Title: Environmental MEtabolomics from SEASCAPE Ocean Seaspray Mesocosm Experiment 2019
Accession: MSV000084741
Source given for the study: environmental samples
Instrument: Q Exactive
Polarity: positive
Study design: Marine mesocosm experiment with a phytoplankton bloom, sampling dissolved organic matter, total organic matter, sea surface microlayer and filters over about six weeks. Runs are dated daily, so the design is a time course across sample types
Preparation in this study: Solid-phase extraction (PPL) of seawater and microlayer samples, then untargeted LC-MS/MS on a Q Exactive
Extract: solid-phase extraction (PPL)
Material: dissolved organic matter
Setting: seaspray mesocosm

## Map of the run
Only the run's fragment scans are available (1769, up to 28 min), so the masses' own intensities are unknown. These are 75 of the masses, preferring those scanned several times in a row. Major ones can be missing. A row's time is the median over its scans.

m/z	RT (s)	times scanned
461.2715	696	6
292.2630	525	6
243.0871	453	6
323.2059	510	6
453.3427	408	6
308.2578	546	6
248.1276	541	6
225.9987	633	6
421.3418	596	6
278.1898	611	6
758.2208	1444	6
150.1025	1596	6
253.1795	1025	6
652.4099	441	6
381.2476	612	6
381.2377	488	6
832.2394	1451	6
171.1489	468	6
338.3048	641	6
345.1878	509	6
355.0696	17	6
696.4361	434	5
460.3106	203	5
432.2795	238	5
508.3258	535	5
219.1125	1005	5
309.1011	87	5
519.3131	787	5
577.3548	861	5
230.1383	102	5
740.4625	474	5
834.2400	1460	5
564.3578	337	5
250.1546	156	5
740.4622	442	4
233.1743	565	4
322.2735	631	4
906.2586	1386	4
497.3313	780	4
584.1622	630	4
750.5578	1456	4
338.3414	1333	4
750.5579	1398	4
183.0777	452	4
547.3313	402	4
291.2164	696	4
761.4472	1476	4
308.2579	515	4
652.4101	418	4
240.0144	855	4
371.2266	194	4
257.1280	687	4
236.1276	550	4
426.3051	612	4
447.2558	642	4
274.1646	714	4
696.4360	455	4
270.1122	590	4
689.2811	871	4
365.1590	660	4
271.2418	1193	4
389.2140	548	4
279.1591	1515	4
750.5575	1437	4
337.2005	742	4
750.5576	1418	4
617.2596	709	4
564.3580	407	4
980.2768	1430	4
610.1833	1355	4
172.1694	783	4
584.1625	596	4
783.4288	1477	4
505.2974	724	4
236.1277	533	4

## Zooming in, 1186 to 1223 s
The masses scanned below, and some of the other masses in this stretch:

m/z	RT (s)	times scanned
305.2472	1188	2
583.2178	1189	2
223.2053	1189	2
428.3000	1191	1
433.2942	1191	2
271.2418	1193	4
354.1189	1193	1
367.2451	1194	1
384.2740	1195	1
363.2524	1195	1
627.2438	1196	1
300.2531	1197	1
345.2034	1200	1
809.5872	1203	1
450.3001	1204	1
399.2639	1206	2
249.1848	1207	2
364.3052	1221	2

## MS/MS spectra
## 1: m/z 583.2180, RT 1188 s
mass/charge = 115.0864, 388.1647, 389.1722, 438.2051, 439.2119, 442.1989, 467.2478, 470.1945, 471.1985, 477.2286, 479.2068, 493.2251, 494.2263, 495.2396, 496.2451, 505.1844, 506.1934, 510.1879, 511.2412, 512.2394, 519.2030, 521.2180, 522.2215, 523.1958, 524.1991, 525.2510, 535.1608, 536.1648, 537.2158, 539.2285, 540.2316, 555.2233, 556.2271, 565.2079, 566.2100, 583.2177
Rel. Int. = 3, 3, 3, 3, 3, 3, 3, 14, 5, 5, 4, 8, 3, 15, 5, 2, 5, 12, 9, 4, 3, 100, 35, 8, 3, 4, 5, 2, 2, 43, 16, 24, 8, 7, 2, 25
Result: Ion C32H31N4O7+, likely [M+H]+ of C32H30N4O7; structure open.
Peak formulas, by exact mass: 583.2177 C32H31N4O7+ precursor | 565.2079 C32H29N4O6+ loss of H2O | 555.2233 C31H31N4O6+ loss of CO | 539.2285 C31H31N4O5+ loss of CO2 | 535.1608 C30H23N4O6+ | 523.1958 C30H27N4O5+ loss of C2H4O2 | 521.2180 C31H29N4O4+ loss of CH2O3 | 510.1879 C29H26N4O5+• | 477.2286 C30H29N4O2+ | 470.1945 C29H28NO5+

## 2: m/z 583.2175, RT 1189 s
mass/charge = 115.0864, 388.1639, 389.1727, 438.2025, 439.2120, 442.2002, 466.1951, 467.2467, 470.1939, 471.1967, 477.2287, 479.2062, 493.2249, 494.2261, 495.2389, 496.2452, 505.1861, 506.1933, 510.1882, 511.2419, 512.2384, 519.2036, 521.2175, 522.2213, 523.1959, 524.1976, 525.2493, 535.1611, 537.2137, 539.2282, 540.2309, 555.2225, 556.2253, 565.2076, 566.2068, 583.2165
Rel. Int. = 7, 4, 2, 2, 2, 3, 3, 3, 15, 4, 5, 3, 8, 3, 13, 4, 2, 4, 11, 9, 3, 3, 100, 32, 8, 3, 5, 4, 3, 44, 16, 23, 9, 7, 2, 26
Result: Ion C32H31N4O7+, likely [M+H]+ of C32H30N4O7; structure open.
Peak formulas, by exact mass: 583.2165 C32H31N4O7+ precursor | 565.2076 C32H29N4O6+ loss of H2O | 555.2225 C31H31N4O6+ loss of CO | 539.2282 C31H31N4O5+ loss of CO2 | 523.1959 C30H27N4O5+ loss of C2H4O2 | 521.2175 C31H29N4O4+ loss of CH2O3 | 495.2389 C30H31N4O3+ loss of C2O4 | 477.2287 C30H29N4O2+ | 115.0864 C5H11N2O+

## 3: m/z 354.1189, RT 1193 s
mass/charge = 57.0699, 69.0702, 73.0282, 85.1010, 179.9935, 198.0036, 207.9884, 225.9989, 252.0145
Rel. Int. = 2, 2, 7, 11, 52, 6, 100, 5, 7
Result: By mass alone: 85.1010 C6H13+, 73.0282 C3H5O2+. Tentative formulas, best first: C17H24NO3S2+, score 0.35.

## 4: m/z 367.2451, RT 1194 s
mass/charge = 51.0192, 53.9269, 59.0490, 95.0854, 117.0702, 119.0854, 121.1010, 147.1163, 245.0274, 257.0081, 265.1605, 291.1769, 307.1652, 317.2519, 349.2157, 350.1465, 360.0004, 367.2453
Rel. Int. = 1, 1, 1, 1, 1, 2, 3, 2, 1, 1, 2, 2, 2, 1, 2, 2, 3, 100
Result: Tentative composition C19H36NaO5+. This ion alone may not settle the call.

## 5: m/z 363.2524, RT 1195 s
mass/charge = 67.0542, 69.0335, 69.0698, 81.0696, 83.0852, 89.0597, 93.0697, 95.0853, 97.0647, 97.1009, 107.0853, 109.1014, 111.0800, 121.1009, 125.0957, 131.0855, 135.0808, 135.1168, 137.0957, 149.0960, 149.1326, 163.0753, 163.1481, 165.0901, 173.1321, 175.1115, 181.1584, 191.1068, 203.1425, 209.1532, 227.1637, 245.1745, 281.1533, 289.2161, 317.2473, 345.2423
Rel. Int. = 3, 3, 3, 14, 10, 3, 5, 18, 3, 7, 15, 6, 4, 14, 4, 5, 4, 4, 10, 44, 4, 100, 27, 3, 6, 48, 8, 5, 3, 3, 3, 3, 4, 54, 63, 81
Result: Ion formula C22H35O4+; adduct and structure open.
Peak formulas, by exact mass: 345.2423 C22H33O3+ loss of H2O | 317.2473 C21H33O2+ loss of CH2O2 | 289.2161 C19H29O2+ loss of C3H6O2 | 191.1068 C12H15O2+ | 181.1584 C12H21O+ | 175.1115 C12H15O+ | 173.1321 C13H17+ | 163.1481 C12H19+ | 163.0753 C10H11O2+ | 149.0960 C10H13O+ | 137.0957 C9H13O+ | 135.0808 C9H11O+ | 131.0855 C10H11+ | 121.1009 C9H13+ | 111.0800 C7H11O+ | 109.1014 C8H13+ | 107.0853 C8H11+ | 97.1009 C7H13+ | 95.0853 C7H11+ | 93.0697 C7H9+ | 83.0852 C6H11+ | 81.0696 C6H9+

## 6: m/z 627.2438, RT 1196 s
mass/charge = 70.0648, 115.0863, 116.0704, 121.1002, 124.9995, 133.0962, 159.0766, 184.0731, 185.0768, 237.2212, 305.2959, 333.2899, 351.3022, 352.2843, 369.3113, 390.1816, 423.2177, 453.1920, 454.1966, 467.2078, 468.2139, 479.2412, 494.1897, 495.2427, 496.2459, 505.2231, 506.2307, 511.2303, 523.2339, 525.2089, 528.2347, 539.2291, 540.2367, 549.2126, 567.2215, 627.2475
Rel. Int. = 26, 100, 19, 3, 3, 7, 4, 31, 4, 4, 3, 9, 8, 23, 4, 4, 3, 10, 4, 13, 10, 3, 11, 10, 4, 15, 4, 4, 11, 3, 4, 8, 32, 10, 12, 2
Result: Losses from the precursor: C2H4O2 to 567.2215. By mass alone: 116.0704 C5H10NO2+, 115.0863 C5H11N2O+, 70.0648 C4H8N+.

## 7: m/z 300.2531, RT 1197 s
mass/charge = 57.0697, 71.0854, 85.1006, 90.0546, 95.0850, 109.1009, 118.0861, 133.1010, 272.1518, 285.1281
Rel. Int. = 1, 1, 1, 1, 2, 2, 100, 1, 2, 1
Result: Tentatively Val-C12:0, CCCCCCCCCCCC(=O)NC(C(=O)O)C(C)C or a related isomer (C17H33NO3, [M+H]+). Class: Carboxylic acids and derivatives.
Chance of each structure for C17H33NO3 [M+H]+: Val-C12:0, CCCCCCCCCCCC(=O)NC(C(=O)O)C(C)C, p=0.22 | 2-(dodecanoylamino)pentanoic acid, CCCCCCCCCCCC(=O)NC(CCC)C(=O)O, p=0.04 | not listed, p=0.74
Peak formulas, by exact mass: 118.0861 C5H12NO2+

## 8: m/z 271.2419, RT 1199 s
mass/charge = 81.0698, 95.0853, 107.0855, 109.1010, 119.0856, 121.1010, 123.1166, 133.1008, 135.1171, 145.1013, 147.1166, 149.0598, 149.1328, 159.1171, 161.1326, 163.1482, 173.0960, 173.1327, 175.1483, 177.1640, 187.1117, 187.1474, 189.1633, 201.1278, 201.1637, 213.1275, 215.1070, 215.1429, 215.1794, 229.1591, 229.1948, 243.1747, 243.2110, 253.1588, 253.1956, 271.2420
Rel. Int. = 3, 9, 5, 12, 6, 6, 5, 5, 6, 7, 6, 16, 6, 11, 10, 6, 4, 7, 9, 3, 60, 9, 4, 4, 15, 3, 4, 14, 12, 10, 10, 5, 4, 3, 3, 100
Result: Ion formula C20H31+; adduct and structure open.
Peak formulas, by exact mass: 271.2420 C20H31+ precursor | 243.2110 C18H27+ loss of C2H4 | 229.1948 C17H25+ loss of C3H6 | 215.1794 C16H23+ loss of C4H8 | 201.1637 C15H21+ loss of C5H10 | 189.1633 C14H21+ loss of C6H10 | 187.1474 C14H19+ loss of C6H12 | 177.1640 C13H21+ loss of C7H10 | 175.1483 C13H19+ loss of C7H12 | 173.1327 C13H17+ loss of C7H14 | 163.1482 C12H19+ | 161.1326 C12H17+ | 159.1171 C12H15+ | 149.1328 C11H17+ | 147.1166 C11H15+ | 145.1013 C11H13+ | 135.1171 C10H15+ | 133.1008 C10H13+ | 123.1166 C9H15+ | 121.1010 C9H13+ | 119.0856 C9H11+ | 109.1010 C8H13+ | 107.0855 C8H11+ | 95.0853 C7H11+ | 81.0698 C6H9+

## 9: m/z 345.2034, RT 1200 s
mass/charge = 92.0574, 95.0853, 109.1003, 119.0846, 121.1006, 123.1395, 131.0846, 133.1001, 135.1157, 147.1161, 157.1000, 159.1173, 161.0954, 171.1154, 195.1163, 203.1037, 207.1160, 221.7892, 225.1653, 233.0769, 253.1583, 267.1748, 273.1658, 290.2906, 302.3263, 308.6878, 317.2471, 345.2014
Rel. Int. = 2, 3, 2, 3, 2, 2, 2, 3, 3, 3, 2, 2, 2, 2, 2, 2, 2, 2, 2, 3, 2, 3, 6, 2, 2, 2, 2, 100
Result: Ion formula C19H30NaO4+; adduct and structure open. This scan alone may not settle the call.
Peak formulas, by exact mass: 345.2014 C19H30NaO4+ precursor | 253.1583 C18H21O+ | 233.0769 C11H14NaO4+ | 207.1160 C16H15+ | 203.1037 C11H16NaO2+ | 161.0954 C11H13O+ | 159.1173 C12H15+ | 157.1000 C12H13+ | 147.1161 C11H15+ | 135.1157 C10H15+ | 133.1001 C10H13+ | 131.0846 C10H11+ | 121.1006 C9H13+ | 119.0846 C9H11+ | 109.1003 C8H13+ | 95.0853 C7H11+

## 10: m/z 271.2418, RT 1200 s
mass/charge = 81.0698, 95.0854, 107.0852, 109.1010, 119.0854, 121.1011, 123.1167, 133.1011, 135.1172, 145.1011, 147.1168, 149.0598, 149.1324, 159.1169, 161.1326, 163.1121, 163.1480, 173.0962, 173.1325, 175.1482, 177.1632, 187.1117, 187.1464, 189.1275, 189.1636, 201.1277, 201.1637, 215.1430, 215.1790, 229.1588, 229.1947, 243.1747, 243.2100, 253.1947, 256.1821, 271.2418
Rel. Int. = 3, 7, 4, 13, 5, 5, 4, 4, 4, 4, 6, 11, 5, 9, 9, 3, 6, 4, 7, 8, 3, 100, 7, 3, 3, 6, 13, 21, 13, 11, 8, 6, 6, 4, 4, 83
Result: Ion formula C20H31+; adduct and structure open.

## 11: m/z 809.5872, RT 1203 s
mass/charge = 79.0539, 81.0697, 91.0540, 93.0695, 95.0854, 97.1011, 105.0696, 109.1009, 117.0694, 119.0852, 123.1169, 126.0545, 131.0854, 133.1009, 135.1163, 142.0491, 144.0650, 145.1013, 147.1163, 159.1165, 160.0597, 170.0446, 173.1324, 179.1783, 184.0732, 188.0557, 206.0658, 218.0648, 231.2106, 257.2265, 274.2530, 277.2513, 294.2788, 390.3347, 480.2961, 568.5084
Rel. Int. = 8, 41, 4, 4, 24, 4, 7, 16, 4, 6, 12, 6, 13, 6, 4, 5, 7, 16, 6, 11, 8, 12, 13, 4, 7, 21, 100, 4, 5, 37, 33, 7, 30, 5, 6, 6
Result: By mass alone: 173.1324 C13H17+, 170.0446 C7H8NO4+, 159.1165 C12H15+, 147.1163 C11H15+, 145.1013 C11H13+, 144.0650 C6H10NO3+, 142.0491 C6H8NO3+, 133.1009 C10H13+, 131.0854 C10H11+, 126.0545 C6H8NO2+, 123.1169 C9H15+, 119.0852 C9H11+, 109.1009 C8H13+, 105.0696 C8H9+, 95.0854 C7H11+, 81.0697 C6H9+, 79.0539 C6H7+.

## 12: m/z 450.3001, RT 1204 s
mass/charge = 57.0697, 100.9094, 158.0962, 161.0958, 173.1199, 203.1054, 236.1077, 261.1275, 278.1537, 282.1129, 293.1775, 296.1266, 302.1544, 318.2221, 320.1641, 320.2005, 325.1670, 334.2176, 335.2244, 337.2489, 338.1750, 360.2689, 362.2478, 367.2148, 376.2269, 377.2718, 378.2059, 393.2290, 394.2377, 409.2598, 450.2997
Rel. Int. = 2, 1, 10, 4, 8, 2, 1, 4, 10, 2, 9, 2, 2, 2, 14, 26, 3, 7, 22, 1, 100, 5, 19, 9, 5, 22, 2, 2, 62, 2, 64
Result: Ion C29H40NO3+, likely [M+H]+ of C29H39NO3; structure open.
Peak formulas, by exact mass: 450.2997 C29H40NO3+ precursor | 394.2377 C25H32NO3+ loss of C4H8 | 376.2269 C25H30NO2+ loss of C4H10O | 362.2478 C25H32NO+ loss of C4H8O2 | 338.1750 C21H24NO3+ | 335.2244 C23H29NO+• | 320.2005 C22H26NO+ | 320.1641 C21H22NO2+ | 278.1537 C19H20NO+ | 158.0962 C11H12N+

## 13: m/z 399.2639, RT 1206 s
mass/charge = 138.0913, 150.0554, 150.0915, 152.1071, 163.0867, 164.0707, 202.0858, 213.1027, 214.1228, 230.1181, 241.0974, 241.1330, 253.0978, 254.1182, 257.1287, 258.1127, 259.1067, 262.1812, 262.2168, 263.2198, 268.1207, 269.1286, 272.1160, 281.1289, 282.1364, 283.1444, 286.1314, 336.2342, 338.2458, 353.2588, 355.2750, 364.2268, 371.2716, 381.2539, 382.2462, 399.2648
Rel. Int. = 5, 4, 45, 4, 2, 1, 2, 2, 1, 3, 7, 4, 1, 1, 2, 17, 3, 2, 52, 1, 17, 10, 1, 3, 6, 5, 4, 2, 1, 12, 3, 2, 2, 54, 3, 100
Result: Ion C24H35N2O3+, likely [M+H]+ of C24H34N2O3; structure open.
Peak formulas, by exact mass: 399.2648 C24H35N2O3+ precursor | 381.2539 C24H33N2O2+ loss of H2O | 353.2588 C23H33N2O+ loss of CH2O2 | 283.1444 C17H19N2O2+ | 282.1364 C17H18N2O2+• | 269.1286 C16H17N2O2+ | 268.1207 C16H16N2O2+• | 262.2168 C17H28NO+ | 259.1067 C14H15N2O3+ | 258.1127 C15H16NO3+ | 241.1330 C15H17N2O+ | 241.0974 C14H13N2O2+ | 152.1071 C9H14NO+ | 150.0915 C9H12NO+ | 150.0554 C8H8NO2+ | 138.0913 C8H12NO+

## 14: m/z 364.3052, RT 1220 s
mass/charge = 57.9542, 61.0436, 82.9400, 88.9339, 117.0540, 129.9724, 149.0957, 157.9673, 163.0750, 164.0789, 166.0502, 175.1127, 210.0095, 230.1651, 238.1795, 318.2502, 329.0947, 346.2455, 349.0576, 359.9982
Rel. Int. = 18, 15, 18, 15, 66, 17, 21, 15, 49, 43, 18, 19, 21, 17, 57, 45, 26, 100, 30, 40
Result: Tentative composition C19H42NO5+. This scan alone may not settle the call.

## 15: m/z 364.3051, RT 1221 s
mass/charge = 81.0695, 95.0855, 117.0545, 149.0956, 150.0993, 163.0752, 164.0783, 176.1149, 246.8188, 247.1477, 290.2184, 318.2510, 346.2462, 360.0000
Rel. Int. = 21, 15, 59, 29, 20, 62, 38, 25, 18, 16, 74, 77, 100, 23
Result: Tentative composition C19H42NO5+. This scan alone may not settle the call.

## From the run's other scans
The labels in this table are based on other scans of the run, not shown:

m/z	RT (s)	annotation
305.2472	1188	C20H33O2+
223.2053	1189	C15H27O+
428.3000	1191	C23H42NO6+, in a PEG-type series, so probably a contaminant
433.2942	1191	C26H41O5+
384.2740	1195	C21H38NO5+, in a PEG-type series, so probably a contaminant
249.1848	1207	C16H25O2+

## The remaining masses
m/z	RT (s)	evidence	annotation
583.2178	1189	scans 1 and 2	probably C32H30N4O7 [M+H]+
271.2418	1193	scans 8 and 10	C20H31+
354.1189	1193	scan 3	unlabelled
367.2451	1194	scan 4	tentatively C19H36NaO5+
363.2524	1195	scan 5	C22H35O4+
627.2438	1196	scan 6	unlabelled
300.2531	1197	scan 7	tentatively Val-C12:0 or an isomer, C17H33NO3 [M+H]+
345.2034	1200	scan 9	probably C19H30NaO4+
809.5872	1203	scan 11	unlabelled
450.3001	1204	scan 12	probably C29H39NO3 [M+H]+
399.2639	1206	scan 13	probably C24H34N2O3 [M+H]+
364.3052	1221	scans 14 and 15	tentatively C19H42NO5+